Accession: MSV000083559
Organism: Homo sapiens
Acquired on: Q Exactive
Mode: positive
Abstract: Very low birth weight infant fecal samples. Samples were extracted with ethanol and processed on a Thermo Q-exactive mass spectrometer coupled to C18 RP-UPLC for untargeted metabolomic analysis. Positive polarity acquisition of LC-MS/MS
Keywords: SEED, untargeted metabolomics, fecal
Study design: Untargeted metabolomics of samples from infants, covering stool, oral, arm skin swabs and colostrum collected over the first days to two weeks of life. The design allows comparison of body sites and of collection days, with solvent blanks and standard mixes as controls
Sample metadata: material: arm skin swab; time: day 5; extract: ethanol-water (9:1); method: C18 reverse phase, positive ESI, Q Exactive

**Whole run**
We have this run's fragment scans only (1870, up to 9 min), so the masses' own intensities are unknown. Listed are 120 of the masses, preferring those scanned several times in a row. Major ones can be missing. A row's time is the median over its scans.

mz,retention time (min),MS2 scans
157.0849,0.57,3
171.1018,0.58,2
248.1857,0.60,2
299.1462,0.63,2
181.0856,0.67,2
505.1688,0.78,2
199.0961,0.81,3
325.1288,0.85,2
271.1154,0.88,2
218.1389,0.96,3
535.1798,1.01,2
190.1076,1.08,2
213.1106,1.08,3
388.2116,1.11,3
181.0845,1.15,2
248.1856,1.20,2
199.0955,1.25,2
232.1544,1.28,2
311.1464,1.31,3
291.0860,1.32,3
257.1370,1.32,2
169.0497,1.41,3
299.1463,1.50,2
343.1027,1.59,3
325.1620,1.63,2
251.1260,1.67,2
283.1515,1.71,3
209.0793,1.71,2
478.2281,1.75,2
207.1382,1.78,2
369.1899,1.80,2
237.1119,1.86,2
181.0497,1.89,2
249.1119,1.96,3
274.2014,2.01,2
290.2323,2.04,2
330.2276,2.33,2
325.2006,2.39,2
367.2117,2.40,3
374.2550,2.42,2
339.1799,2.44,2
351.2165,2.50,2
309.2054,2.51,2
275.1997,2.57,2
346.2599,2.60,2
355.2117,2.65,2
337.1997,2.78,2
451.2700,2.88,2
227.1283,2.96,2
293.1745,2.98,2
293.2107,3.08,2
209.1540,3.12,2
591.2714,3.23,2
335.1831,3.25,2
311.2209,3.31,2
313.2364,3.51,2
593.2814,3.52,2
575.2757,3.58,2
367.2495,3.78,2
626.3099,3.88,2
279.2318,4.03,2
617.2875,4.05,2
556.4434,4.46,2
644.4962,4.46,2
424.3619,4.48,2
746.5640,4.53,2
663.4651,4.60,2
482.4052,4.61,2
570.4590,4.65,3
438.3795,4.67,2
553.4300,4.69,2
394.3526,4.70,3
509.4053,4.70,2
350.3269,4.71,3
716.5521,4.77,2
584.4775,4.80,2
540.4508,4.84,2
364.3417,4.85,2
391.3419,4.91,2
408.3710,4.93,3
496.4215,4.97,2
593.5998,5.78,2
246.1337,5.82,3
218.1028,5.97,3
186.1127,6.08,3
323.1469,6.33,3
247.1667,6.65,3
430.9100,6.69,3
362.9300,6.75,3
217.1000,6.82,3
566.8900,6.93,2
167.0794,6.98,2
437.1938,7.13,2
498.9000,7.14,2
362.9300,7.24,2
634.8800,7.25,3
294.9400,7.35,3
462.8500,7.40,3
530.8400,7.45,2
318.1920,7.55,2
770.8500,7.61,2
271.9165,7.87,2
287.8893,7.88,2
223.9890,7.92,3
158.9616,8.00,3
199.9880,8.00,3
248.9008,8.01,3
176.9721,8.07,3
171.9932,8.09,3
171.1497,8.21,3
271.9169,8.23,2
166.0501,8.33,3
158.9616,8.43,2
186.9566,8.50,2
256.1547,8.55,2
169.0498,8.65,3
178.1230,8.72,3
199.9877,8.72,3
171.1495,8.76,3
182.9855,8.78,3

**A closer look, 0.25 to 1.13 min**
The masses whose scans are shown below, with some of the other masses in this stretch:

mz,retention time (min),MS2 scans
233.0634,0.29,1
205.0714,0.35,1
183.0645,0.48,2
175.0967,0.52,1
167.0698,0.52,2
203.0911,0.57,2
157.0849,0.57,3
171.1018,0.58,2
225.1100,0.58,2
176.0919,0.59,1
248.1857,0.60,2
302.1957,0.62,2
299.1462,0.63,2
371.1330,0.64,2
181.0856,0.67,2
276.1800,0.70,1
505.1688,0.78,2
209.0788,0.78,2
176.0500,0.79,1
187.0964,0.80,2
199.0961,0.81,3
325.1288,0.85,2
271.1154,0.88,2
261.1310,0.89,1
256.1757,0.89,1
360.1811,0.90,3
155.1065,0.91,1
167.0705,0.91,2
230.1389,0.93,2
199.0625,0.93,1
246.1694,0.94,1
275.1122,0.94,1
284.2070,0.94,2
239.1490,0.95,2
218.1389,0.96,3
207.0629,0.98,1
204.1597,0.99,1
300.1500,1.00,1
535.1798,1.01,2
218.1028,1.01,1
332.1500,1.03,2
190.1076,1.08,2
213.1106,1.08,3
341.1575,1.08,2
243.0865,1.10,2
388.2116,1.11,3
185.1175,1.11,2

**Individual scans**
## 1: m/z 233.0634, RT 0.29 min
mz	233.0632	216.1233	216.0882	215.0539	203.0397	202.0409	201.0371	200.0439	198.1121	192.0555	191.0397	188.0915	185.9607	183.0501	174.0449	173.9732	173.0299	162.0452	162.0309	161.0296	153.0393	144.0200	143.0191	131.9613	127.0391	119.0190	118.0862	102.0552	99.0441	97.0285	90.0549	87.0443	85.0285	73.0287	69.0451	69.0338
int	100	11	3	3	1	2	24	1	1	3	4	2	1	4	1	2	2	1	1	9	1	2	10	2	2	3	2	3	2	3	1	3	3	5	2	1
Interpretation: Ion C7H14NaO7+, likely [M+Na]+ of C7H14O7; structure open. Class: Organooxygen compounds.
Annotated peaks:
69.0338: C4H5O+
73.0287: C3H5O2+ loss of C4H9NaO5
85.0285: C4H5O2+
87.0443: C4H7O2+ loss of C3H7NaO5
97.0285: C5H5O2+
99.0441: C5H7O2+
127.0391: C6H7O3+
153.0393: C4H9O6+ loss of C3H5NaO
183.0501: C5H11O7+ loss of C2H3Na
201.0371: C6H10NaO6+ loss of CH4O
215.0539: C7H12NaO6+ loss of H2O
233.0632: C7H14NaO7+ precursor

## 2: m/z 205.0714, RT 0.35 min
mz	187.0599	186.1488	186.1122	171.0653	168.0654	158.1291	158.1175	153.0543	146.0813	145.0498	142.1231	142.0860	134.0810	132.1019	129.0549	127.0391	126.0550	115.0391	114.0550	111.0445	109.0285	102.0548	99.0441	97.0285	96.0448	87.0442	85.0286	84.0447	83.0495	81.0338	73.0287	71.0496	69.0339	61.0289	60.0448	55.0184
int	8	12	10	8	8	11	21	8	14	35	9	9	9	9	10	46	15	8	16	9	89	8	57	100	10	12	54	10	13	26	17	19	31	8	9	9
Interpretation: The ion is C8H13O6+.
Annotated peaks:
55.0184: C3H3O+ loss of C5H10O5
61.0289: C2H5O2+ loss of C6H8O4
69.0339: C4H5O+ loss of C4H8O5
71.0496: C4H7O+ loss of C4H6O5
73.0287: C3H5O2+ loss of C5H8O4
81.0338: C5H5O+ loss of C3H8O5
83.0495: C5H7O+ loss of C3H6O5
85.0286: C4H5O2+ loss of C4H8O4
87.0442: C4H7O2+ loss of C4H6O4
97.0285: C5H5O2+ loss of C3H8O4
99.0441: C5H7O2+ loss of C3H6O4
109.0285: C6H5O2+
111.0445: C6H7O2+ loss of C2H6O4
115.0391: C5H7O3+ loss of C3H6O3
127.0391: C6H7O3+ loss of C2H6O3
129.0549: C6H9O3+ loss of C2H4O3
145.0498: C6H9O4+ loss of C2H4O2
187.0599: C8H11O5+ loss of H2O

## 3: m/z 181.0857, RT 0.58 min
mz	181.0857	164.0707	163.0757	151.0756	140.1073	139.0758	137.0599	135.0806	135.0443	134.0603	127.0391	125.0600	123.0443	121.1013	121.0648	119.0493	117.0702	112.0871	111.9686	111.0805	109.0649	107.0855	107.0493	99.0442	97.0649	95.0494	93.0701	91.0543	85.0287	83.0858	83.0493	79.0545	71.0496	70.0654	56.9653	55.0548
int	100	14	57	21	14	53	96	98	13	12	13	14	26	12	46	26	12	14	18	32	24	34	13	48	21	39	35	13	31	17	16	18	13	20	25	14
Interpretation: Level 4: C10H13O3+.
Annotated peaks:
55.0548: C4H7+ loss of C6H6O3
71.0496: C4H7O+ loss of C6H6O2
79.0545: C6H7+ loss of C4H6O3
83.0493: C5H7O+ loss of C5H6O2
83.0858: C6H11+ loss of C4H2O3
85.0287: C4H5O2+ loss of C6H8O
91.0543: C7H7+ loss of C3H6O3
93.0701: C7H9+ loss of C3H4O3
95.0494: C6H7O+ loss of C4H6O2
97.0649: C6H9O+ loss of C4H4O2
99.0442: C5H7O2+ loss of C5H6O
107.0493: C7H7O+ loss of C3H6O2
107.0855: C8H11+ loss of C2H2O3
109.0649: C7H9O+ loss of C3H4O2
111.0805: C7H11O+ loss of C3H2O2
117.0702: C9H9+ loss of CH2O2 + H2O
119.0493: C8H7O+ loss of C2H6O2
121.0648: C8H9O+ loss of C2H4O2
123.0443: C7H7O2+ loss of C3H6O
125.0600: C7H9O2+ loss of C3H4O
127.0391: C6H7O3+ loss of C4H6
135.0443: C8H7O2+ loss of C2H6O
135.0806: C9H11O+ loss of CH2O2
137.0599: C8H9O2+ loss of C2H4O
139.0758: C8H11O2+ loss of C2H2O
151.0756: C9H11O2+ loss of CH2O
163.0757: C10H11O2+ loss of H2O
181.0857: C10H13O3+ precursor

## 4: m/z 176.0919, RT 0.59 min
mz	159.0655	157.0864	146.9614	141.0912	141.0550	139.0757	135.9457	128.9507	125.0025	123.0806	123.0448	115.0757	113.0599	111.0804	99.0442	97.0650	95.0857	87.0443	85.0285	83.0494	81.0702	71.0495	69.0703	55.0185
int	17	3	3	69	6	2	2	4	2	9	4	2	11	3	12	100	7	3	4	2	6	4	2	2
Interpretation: The ion is C7H14NO4+.
Annotated peaks:
71.0495: C4H7O+ loss of C3H7NO3
81.0702: C6H9+ loss of CH5NO4
97.0650: C6H9O+ loss of CH5NO3
99.0442: C5H7O2+ loss of C2H7NO2
113.0599: C6H9O2+ loss of CH5NO2
141.0550: C7H9O3+ loss of H2O + NH3
159.0655: C7H11O4+ loss of NH3

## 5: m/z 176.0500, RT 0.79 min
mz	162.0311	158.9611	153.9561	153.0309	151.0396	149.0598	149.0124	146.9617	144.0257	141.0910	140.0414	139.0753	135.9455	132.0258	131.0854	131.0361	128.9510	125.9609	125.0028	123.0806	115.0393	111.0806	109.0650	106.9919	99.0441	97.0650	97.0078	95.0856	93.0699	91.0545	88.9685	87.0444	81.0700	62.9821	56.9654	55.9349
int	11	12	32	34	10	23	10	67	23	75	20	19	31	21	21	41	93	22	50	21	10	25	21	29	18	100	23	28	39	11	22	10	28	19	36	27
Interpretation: Small ions: 115.0393 C5H7O3+, 87.0444 C4H7O2+. No confident formula. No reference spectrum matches.

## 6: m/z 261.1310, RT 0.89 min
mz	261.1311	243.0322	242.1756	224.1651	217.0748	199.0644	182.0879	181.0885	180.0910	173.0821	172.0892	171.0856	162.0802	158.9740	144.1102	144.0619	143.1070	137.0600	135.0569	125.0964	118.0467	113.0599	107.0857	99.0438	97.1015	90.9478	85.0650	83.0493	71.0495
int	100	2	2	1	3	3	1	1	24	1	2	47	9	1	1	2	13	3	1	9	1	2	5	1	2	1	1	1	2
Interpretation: The ion is C10H22NaO6+. Another ion of the same compound would help confirm this.

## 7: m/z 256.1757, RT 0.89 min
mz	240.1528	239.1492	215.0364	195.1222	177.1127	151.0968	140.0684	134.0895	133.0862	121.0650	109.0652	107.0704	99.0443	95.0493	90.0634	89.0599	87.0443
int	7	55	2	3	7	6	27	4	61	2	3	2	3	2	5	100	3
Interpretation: [M+NH4]+ of C10H22O6, probably pentaethylene glycol, OCCOCCOCCOCCOCCO. Class: Organooxygen compounds.
Ranked candidates for C10H22O6 [M+NH4]+:
pentaethylene glycol, OCCOCCOCCOCCOCCO (82%)
something else (18%)
Annotated peaks:
89.0599: C4H9O2+
133.0862: C6H13O3+
151.0968: C6H15O4+ loss of C4H11NO2
177.1127: C8H17O4+
239.1492: C10H23O6+ loss of NH3

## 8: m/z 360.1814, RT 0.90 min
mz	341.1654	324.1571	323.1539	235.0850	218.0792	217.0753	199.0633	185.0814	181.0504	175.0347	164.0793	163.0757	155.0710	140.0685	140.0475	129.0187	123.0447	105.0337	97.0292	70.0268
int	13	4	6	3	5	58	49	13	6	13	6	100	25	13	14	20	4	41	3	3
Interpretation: Tentative composition C20H26NO5+.
Annotated peaks:
105.0337: C7H5O+
129.0187: C5H5O4+
140.0475: C7H8O3+•
155.0710: C8H11O3+
163.0757: C10H11O2+ loss of C10H15NO3
181.0504: C9H9O4+ loss of C11H17NO
185.0814: C9H13O4+ loss of C11H13NO
199.0633: C12H9NO2+•

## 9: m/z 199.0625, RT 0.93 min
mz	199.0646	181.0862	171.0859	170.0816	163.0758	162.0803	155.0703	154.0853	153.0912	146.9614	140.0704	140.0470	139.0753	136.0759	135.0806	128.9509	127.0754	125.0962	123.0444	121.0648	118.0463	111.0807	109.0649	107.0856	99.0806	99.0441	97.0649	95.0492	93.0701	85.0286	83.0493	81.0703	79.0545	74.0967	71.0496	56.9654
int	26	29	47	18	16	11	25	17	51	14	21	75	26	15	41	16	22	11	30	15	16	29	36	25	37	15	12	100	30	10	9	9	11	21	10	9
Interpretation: Small ions: 123.0444 C7H7O2+, 111.0807 C7H11O+, 107.0856 C8H11+, 93.0701 C7H9+, 81.0703 C6H9+, 79.0545 C6H7+, 71.0496 C4H7O+. No confident formula. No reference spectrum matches.

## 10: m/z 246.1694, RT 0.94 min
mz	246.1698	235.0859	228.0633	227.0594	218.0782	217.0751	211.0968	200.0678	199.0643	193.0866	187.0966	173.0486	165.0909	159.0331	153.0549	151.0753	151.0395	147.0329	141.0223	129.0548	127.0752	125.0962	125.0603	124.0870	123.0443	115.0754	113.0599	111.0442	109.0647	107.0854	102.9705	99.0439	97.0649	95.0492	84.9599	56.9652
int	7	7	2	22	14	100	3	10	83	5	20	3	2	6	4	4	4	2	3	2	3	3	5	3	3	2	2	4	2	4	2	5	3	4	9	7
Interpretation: The ion is C12H24NO4+. This scan alone may not settle the call. Much of the strong signal is not assigned to this ion.

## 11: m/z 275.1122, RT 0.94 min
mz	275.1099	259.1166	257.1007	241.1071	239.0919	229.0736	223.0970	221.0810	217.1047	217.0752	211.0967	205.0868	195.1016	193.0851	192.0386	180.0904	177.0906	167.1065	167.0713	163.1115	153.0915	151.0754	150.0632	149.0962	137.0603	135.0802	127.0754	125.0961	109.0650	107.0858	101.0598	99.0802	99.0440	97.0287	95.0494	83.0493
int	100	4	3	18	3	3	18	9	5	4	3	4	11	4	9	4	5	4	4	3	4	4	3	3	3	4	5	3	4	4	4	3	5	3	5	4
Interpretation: Likely calcium adduct ion: CaC10H23N2O2S+.

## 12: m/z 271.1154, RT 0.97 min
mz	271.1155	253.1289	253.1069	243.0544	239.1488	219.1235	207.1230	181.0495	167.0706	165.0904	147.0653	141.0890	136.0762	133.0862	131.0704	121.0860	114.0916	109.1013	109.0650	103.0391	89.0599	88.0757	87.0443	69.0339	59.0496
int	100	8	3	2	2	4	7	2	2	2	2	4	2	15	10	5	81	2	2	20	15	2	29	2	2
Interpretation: Ion C11H20NaO6+, likely [M+Na]+ of C11H20O6; structure open. This scan alone may not settle the call.
Annotated peaks:
87.0443: C4H7O2+ loss of C7H13NaO4
89.0599: C4H9O2+ loss of C7H11NaO4
103.0391: C4H7O3+ loss of C7H13NaO3
121.0860: C5H13O3+ loss of C6H7NaO3
131.0704: C6H11O3+ loss of C5H9NaO3
133.0862: C6H13O3+ loss of C5H7NaO3
141.0890: C6H14NaO2+ loss of C5H6O4
207.1230: C9H19O5+ loss of C2HNaO
219.1235: C10H19O5+ loss of CHNaO
271.1155: C11H20NaO6+ precursor

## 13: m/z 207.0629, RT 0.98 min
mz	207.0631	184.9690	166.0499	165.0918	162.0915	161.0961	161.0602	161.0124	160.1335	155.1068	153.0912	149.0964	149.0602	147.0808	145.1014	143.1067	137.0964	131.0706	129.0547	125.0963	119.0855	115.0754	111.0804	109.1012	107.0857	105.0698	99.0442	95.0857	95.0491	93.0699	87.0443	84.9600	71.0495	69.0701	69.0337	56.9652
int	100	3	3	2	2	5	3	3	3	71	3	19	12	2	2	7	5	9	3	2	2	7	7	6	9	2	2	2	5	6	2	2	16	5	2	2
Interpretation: Tentative composition C9H12NaO4+.

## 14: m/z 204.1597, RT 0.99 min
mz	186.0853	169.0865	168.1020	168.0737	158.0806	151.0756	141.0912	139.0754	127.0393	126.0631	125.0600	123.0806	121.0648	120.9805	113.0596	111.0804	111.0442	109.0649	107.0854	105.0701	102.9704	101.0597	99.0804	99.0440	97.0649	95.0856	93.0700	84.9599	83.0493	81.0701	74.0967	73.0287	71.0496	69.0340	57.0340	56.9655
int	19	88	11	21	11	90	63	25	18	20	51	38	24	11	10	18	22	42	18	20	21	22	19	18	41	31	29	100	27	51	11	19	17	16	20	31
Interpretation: Ion C10H22NO3+, likely [M+NH4]+ of C10H18O3; structure open.
Annotated peaks:
57.0340: C3H5O+ loss of C7H17NO2
69.0340: C4H5O+
71.0496: C4H7O+ loss of C6H15NO2
73.0287: C3H5O2+ loss of C7H17NO
81.0701: C6H9+
83.0493: C5H7O+
93.0700: C7H9+
95.0856: C7H11+
97.0649: C6H9O+
99.0440: C5H7O2+
99.0804: C6H11O+ loss of C4H11NO2
101.0597: C5H9O2+ loss of C5H13NO
105.0701: C8H9+
107.0854: C8H11+
109.0649: C7H9O+
111.0442: C6H7O2+
111.0804: C7H11O+
141.0912: C8H13O2+

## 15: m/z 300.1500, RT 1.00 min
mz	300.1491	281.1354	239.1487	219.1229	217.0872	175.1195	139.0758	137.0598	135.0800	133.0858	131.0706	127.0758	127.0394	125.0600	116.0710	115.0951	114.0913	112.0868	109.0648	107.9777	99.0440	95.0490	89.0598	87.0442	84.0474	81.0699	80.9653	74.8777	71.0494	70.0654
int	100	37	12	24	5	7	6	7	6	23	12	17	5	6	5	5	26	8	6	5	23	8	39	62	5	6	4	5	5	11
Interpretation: Small ions: 112.0868 C5H10N3+, 89.0598 C4H9O2+, 87.0442 C4H7O2+, 81.0699 C6H9+, 70.0654 C4H8N+. No confident formula. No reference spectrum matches.

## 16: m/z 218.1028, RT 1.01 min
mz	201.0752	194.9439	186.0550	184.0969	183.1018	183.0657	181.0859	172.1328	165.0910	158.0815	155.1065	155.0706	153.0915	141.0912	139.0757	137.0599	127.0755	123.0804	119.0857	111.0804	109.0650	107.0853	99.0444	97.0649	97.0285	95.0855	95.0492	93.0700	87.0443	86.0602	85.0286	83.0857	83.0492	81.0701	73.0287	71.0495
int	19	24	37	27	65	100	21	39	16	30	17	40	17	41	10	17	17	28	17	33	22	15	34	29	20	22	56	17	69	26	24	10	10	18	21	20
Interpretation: Tentative composition C9H16NO5+.
Annotated peaks:
71.0495: C4H7O+ loss of C5H9NO4
73.0287: C3H5O2+ loss of C6H11NO3
81.0701: C6H9+ loss of C3H7NO5
83.0492: C5H7O+ loss of C4H9NO4
83.0857: C6H11+ loss of C3H5NO5
85.0286: C4H5O2+ loss of C5H11NO3
87.0443: C4H7O2+ loss of C5H9NO3
93.0700: C7H9+ loss of C2H7NO5
95.0492: C6H7O+ loss of C3H9NO4
95.0855: C7H11+ loss of C2H5NO5
97.0285: C5H5O2+ loss of C4H11NO3
97.0649: C6H9O+ loss of C3H7NO4
99.0444: C5H7O2+ loss of C4H9NO3
107.0853: C8H11+ loss of CH5NO5
109.0650: C7H9O+ loss of C2H7NO4
111.0804: C7H11O+ loss of C2H5NO4
127.0755: C7H11O2+ loss of C2H5NO3
137.0599: C8H9O2+
139.0757: C8H11O2+ loss of CH5NO3
141.0912: C8H13O2+ loss of CH3NO3
155.0706: C8H11O3+ loss of CH5NO2
158.0815: C7H12NO3+ loss of C2H4O2
183.0657: C9H11O4+ loss of H2O + NH3
201.0752: C9H13O5+ loss of NH3

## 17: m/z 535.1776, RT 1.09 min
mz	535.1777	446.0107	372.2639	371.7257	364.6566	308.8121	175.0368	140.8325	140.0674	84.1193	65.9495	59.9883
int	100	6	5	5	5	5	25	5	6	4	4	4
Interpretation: Tentative composition C24H32NaO12+. This scan alone may not settle the call.

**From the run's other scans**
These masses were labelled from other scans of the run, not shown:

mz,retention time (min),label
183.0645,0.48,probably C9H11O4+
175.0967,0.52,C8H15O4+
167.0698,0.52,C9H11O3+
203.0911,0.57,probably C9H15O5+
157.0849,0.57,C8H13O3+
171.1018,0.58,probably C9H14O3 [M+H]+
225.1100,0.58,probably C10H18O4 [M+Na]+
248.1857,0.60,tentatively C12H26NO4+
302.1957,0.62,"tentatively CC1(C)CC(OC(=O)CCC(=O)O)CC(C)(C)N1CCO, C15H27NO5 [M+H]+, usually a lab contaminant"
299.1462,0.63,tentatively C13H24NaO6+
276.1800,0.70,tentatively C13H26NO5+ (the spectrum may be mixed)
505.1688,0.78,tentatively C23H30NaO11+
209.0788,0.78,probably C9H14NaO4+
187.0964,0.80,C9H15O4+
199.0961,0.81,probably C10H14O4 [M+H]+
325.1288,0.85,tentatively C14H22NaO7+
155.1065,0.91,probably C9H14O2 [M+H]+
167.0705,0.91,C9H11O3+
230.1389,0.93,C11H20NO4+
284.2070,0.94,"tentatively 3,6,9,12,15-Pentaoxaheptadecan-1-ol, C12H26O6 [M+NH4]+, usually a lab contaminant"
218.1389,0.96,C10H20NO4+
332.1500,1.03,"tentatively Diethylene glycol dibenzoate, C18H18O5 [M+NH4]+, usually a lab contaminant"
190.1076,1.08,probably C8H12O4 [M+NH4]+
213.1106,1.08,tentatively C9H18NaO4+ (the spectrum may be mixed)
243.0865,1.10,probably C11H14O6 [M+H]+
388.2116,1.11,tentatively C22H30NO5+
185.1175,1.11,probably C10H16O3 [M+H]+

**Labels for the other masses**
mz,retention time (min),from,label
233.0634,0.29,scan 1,probably C7H14O7 [M+Na]+
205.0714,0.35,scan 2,C8H13O6+
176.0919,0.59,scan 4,C7H14NO4+
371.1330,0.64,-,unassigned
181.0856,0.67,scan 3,C10H13O3+
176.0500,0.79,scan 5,unassigned
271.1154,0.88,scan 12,probably C11H20O6 [M+Na]+
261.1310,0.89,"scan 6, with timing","probably [M+Na]+ of the molecule that gives 256.1757 (likely pentaethylene glycol), usually a lab contaminant"
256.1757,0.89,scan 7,"likely pentaethylene glycol, C10H22O6 [M+NH4]+, usually a lab contaminant"
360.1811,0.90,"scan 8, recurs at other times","tentatively C20H26NO5+ (perhaps background, or a peak's tail)"
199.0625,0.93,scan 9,unassigned
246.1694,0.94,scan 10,probably C12H24NO4+ (the spectrum may be mixed)
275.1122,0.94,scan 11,probably a calcium adduct ion
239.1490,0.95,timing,"probably [M+H]+ of the molecule that gives 256.1757 (likely pentaethylene glycol), usually a lab contaminant"
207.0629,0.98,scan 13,tentatively C9H12NaO4+
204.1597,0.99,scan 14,probably C10H18O3 [M+NH4]+
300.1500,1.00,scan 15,unassigned
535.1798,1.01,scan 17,tentatively C24H32NaO12+
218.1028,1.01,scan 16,tentatively C9H16NO5+
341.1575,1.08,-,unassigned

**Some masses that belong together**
- At 0.89 min, 3 masses probably come from one molecule, likely pentaethylene glycol (C10H22O6), usually a lab contaminant: 256.1757 [M+NH4]+, 239.1490 [M+H]+ and 261.1310 [M+Na]+.